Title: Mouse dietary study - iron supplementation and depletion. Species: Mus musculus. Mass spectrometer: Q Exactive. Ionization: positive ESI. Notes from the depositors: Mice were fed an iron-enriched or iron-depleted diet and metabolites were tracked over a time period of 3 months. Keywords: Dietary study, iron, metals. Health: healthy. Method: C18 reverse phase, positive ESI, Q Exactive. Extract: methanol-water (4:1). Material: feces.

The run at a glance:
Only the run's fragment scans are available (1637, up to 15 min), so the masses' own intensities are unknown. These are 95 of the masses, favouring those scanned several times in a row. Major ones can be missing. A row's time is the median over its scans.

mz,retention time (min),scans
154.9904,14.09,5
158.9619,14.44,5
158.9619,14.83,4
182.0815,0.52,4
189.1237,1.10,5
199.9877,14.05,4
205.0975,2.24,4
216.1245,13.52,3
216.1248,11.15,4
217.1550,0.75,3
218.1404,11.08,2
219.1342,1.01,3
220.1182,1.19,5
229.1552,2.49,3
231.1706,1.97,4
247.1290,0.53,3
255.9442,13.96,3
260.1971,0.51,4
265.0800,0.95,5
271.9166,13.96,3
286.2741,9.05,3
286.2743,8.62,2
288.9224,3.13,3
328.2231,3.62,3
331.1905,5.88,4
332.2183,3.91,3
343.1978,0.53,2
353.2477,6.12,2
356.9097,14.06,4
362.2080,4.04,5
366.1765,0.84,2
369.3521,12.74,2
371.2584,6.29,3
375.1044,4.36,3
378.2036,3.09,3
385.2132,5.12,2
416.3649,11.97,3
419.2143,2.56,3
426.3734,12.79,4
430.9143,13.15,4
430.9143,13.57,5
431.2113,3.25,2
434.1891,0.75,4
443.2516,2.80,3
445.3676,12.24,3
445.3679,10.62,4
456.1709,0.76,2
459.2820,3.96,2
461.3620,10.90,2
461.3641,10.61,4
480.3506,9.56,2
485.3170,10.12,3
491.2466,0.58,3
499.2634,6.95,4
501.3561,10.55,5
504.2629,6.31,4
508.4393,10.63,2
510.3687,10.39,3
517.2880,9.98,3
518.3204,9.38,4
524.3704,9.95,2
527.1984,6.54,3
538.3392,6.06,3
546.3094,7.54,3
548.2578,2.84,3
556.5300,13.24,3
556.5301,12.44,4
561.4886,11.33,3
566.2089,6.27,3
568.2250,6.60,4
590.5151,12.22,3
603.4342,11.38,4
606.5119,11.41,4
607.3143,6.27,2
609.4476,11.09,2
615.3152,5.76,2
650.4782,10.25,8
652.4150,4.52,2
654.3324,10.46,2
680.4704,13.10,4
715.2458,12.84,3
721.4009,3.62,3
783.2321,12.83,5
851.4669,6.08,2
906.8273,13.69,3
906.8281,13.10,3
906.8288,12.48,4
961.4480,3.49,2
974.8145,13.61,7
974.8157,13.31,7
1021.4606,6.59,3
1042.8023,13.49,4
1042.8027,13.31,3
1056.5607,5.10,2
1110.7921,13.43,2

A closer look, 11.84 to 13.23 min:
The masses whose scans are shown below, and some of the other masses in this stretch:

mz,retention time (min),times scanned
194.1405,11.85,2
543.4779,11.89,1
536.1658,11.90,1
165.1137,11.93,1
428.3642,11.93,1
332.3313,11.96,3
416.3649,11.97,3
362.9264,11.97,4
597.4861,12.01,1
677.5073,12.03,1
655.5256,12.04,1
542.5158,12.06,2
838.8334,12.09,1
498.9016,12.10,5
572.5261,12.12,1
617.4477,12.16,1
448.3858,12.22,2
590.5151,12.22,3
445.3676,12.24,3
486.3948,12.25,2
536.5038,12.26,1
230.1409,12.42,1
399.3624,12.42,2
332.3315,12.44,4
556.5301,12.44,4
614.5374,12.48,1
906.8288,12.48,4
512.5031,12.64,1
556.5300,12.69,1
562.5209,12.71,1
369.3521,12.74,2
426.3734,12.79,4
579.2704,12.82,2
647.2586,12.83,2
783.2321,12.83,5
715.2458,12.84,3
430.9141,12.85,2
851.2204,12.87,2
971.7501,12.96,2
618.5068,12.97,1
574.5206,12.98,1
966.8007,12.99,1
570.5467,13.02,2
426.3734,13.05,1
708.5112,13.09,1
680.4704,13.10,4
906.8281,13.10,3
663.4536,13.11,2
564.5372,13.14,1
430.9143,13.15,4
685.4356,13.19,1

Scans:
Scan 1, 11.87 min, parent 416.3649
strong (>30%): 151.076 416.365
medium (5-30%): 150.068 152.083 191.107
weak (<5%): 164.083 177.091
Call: Candidate ion formulas, none certain: C24H51NO2P+, score 0.22. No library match.

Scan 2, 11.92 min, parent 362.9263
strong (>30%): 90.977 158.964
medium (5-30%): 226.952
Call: Likely salt cluster ion.

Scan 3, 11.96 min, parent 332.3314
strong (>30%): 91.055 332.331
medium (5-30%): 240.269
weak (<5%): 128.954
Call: [M]+ of C23H42N; probably Benzyl-dimethyl-tetradecylammonium, CCCCCCCCCCCCCC[N+](C)(C)Cc1ccccc1 or a near isomer. Class: Benzene and substituted derivatives.
Assigned peaks: 332.331: precursor | 240.269: C16H34N+ (C7H8 lost) | 91.055: C7H7+
Possible structures for C23H42N [M]+ (probability): Benzyl-dimethyl-tetradecylammonium, CCCCCCCCCCCCCC[N+](C)(C)Cc1ccccc1 0.45 | not listed 0.55

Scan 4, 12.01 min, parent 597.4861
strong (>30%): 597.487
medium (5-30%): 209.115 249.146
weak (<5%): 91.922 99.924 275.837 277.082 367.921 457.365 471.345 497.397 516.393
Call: The ion is C37H66NaO4+. This ion alone may not settle the call.
Assigned peaks: 597.487: precursor | 497.397: C31H54NaO3+ | 471.345: C28H48NaO4+ | 457.365: C28H50NaO3+ | 249.146: C13H22NaO3+ | 209.115: C10H18NaO3+

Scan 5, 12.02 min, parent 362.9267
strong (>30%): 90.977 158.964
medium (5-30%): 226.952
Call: Likely salt cluster ion.

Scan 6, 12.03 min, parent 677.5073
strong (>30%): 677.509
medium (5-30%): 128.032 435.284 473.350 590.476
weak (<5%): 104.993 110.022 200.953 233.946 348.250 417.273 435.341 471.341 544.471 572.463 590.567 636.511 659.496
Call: Likely formula C37H70N2O7 ([M+Na]+, ion C37H70N2NaO7+).
Assigned peaks: 677.509: precursor | 659.496: C37H68N2NaO6+ (H2O lost) | 636.511: C37H68N2O6+• | 590.476: C34H65NNaO5+ (C3H5NO2 lost) | 544.471: C33H63NNaO3+ | 473.350: C26H49O7+ | 471.341: C23H48N2NaO6+ | 435.284: C22H40N2NaO5+ | 417.273: C22H38N2NaO4+ | 128.032: C3H7NNaO3+ | 110.022: C3H5NNaO2+
Possible structures for C37H70N2O7 [M+Na]+ (probability): CC(C)CCCCCCCCCCCC(=O)OC(CCCCCCCCCCCC(C)C)CC(=O)NCC(=O)NC(CO)C(=O)O 0.50 | NAGlySer 15:0/17:0, CCCCCCCCCCCCCCC(=O)OC(CCCCCCCC)CCCCCCCC(=O)NCC(=O)NC(CO)C(=O)O 0.11 | CCCC(C)CCCCCCCCCC(CC(=O)NCC(=O)NC(CO)C(=O)O)OC(=O)CCCCCCCCCCCC(C)C 0.04 | not listed 0.35

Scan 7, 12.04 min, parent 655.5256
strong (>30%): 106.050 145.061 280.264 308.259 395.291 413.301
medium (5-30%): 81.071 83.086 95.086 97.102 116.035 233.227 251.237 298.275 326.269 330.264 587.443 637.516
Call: Appears at about the same time as scan 6, and the two masses fit one molecule, C37H70N2O7, as [M+Na]+ there and [M+H]+ here. The ion is then C37H71N2O7+.
Assigned peaks: 637.516: C37H69N2O6+ (H2O lost) | 413.301: C22H41N2O5+ | 395.291: C22H39N2O4+ | 330.264: C18H36NO4+ | 326.269: C19H36NO3+ | 308.259: C19H34NO2+ | 298.275: C18H36NO2+ | 280.264: C18H34NO+ | 251.237: C17H31O+ | 233.227: C17H29+ | 145.061: C5H9N2O3+ | 116.035: C4H6NO3+ | 106.050: C3H8NO3+ | 97.102: C7H13+ | 95.086: C7H11+ | 83.086: C6H11+ | 81.071: C6H9+

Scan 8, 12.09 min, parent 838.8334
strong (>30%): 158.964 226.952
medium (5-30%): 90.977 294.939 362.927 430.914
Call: Likely salt cluster ion. A better scan would help confirm this.

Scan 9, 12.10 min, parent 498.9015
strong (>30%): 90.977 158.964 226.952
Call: Likely salt cluster ion.

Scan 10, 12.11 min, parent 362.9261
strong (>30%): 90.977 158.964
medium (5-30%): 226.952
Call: Likely salt cluster ion.

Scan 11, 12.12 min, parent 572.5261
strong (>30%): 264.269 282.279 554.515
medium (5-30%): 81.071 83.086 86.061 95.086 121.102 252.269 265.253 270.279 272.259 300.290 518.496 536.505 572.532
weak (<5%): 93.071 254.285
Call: Tentatively the lipid Cer 34:0;O4 (C34H69NO5, [M+H]+).
Assigned peaks: 572.532: precursor | 554.515: C34H68NO4+ (H2O lost) | 536.505: C34H66NO3+ (2 H2O lost) | 518.496: C34H64NO2+ (3 H2O lost) | 300.290: C18H38NO2+ | 282.279: C18H36NO+ | 272.259: C16H34NO2+ | 270.279: C17H36NO+ | 265.253: C18H33O+ | 264.269: C18H34N+ | 254.285: C17H36N+ | 252.269: C17H34N+ | 121.102: C9H13+ | 95.086: C7H11+ | 93.071: C7H9+ | 86.061: C4H8NO+ | 83.086: C6H11+ | 81.071: C6H9+

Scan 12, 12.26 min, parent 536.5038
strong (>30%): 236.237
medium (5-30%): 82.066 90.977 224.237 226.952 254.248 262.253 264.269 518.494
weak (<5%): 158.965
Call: Likely formula C34H65NO3 ([M+H]+, ion C34H66NO3+). Class: Sphingolipids.
Assigned peaks: 518.494: C34H64NO2+ (H2O lost) | 264.269: C18H34N+ | 262.253: C18H32N+ | 254.248: C16H32NO+ | 236.237: C16H30N+ | 224.237: C15H30N+ | 82.066: C5H8N+

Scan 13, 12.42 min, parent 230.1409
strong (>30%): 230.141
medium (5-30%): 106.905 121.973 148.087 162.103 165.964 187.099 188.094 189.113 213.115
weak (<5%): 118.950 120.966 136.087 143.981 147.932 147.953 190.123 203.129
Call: Tentative composition C12H16N5+. This ion alone may not settle the call.

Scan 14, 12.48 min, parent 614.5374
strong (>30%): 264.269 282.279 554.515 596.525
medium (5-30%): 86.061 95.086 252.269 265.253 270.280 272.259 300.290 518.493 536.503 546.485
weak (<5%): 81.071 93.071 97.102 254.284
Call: Best formula C36H71NO6 as [M+H]+; not identified further.
Assigned peaks: 596.525: C36H70NO5+ (H2O lost) | 554.515: C34H68NO4+ (C2H4O2 lost) | 536.503: C34H66NO3+ (C2H6O3 lost) | 518.493: C34H64NO2+ | 300.290: C18H38NO2+ | 282.279: C18H36NO+ | 272.259: C16H34NO2+ | 270.280: C17H36NO+ | 265.253: C18H33O+ | 264.269: C18H34N+ | 254.284: C17H36N+ | 252.269: C17H34N+ | 97.102: C7H13+ | 95.086: C7H11+ | 93.071: C7H9+ | 86.061: C4H8NO+ | 81.071: C6H9+

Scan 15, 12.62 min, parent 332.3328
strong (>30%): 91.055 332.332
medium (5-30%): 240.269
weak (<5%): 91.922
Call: Tentatively Benzyl-dimethyl-tetradecylammonium, CCCCCCCCCCCCCC[N+](C)(C)Cc1ccccc1 or a related isomer (C23H42N, [M]+). Class: Benzene and substituted derivatives.
Assigned peaks: 332.332: precursor | 240.269: C16H34N+ (C7H8 lost) | 91.055: C7H7+

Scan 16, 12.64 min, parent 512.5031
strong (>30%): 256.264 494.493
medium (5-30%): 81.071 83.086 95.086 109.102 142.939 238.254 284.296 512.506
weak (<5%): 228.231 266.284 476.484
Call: Likely formula C32H65NO3 ([M+H]+, ion C32H66NO3+). Class: Sphingolipids.
Assigned peaks: 512.506: precursor | 494.493: C32H64NO2+ (H2O lost) | 476.484: C32H62NO+ (2 H2O lost) | 284.296: C18H38NO+ | 266.284: C18H36N+ | 256.264: C16H34NO+ | 238.254: C16H32N+ | 109.102: C8H13+ | 95.086: C7H11+ | 83.086: C6H11+ | 81.071: C6H9+

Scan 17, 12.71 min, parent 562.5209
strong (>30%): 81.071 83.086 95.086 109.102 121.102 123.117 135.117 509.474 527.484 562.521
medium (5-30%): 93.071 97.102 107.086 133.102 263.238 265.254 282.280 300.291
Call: Formula only (level 4): C36H67NO3, [M+H]+.
Assigned peaks: 562.521: precursor | 527.484: C36H63O2+ (H2O + NH3 lost) | 509.474: C36H61O+ (2 H2O + NH3 lost) | 300.291: C18H38NO2+ | 282.280: C18H36NO+ | 265.254: C18H33O+ | 263.238: C18H31O+ | 135.117: C10H15+ | 133.102: C10H13+ | 123.117: C9H15+ | 121.102: C9H13+ | 109.102: C8H13+ | 107.086: C8H11+ | 97.102: C7H13+ | 95.086: C7H11+ | 93.071: C7H9+ | 83.086: C6H11+ | 81.071: C6H9+

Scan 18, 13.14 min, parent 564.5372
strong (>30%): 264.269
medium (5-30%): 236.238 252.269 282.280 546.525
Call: ceramide; Cer 18:1;O2/18:1; C36H69NO3; [M+H]+.
Assigned peaks: 546.525: C36H68NO2+ (H2O lost) | 282.280: C18H36NO+ | 264.269: C18H34N+ | 252.269: C17H34N+ | 236.238: C16H30N+

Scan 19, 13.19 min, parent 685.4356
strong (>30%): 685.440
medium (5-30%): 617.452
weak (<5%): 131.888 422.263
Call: Likely Tris(2,4-di-tert-butylphenyl)phosphate, CC(C)(C)c1ccc(OP(=O)(Oc2ccc(C(C)(C)C)cc2C(C)(C)C)Oc2ccc(C(C)(C)C)cc2C(C)(C)C)c(C(C)(C)C)c1 (C42H63O4P, [M+Na]+). This ion alone may not settle the call.

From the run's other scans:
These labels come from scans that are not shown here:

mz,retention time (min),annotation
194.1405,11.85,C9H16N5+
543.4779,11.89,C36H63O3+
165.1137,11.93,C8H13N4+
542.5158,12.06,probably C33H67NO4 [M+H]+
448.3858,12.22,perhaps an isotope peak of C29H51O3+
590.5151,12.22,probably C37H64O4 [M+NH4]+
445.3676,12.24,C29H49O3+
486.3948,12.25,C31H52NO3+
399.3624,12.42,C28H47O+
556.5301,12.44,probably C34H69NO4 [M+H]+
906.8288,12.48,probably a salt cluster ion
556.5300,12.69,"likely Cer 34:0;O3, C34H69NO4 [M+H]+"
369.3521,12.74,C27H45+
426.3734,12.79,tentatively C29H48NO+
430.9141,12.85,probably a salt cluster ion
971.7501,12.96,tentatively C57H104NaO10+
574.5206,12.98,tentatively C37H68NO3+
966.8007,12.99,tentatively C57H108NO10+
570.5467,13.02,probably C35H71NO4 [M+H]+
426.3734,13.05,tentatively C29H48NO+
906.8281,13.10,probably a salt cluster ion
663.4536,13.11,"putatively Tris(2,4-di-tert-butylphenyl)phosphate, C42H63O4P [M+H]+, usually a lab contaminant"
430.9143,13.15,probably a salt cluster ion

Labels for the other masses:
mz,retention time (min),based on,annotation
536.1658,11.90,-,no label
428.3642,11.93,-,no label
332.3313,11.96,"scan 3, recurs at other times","likely Benzyl-dimethyl-tetradecylammonium or an isomer, C23H42N [M]+, usually a lab contaminant (perhaps background, or a peak's tail)"
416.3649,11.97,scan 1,no label
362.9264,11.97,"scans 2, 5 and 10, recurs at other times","probably a salt cluster ion (perhaps background, or a peak's tail)"
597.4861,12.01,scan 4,probably C37H66NaO4+
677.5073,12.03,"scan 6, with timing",probably [M+Na]+ of the molecule that gives 655.5256 (C37H70N2O7)
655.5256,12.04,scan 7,probably C37H70N2O7 [M+H]+
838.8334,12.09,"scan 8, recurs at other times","probably a salt cluster ion (perhaps background, or a peak's tail)"
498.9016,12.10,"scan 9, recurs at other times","probably a salt cluster ion (perhaps background, or a peak's tail)"
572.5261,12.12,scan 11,"tentatively Cer 34:0;O4, C34H69NO5 [M+H]+"
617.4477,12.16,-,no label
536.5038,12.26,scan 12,probably C34H65NO3 [M+H]+
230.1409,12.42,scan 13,tentatively C12H16N5+
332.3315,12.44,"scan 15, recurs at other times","tentatively Benzyl-dimethyl-tetradecylammonium or an isomer, C23H42N [M]+, usually a lab contaminant (perhaps background, or a peak's tail)"
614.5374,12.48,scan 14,probably C36H71NO6 [M+H]+
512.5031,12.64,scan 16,probably C32H65NO3 [M+H]+
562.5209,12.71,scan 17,probably C36H67NO3 [M+H]+
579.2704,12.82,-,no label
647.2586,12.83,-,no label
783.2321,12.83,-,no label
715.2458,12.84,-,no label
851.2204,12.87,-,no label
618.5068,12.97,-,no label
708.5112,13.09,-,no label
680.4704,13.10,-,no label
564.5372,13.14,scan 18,"Cer 18:1;O2/18:1, C36H69NO3 [M+H]+"
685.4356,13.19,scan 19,"likely Tris(2,4-di-tert-butylphenyl)phosphate, C42H63O4P [M+Na]+, usually a lab contaminant"

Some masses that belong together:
- At 12.04 min, 2 masses probably come from one molecule, C37H70N2O7: 655.5256 [M+H]+ and 677.5073 [M+Na]+.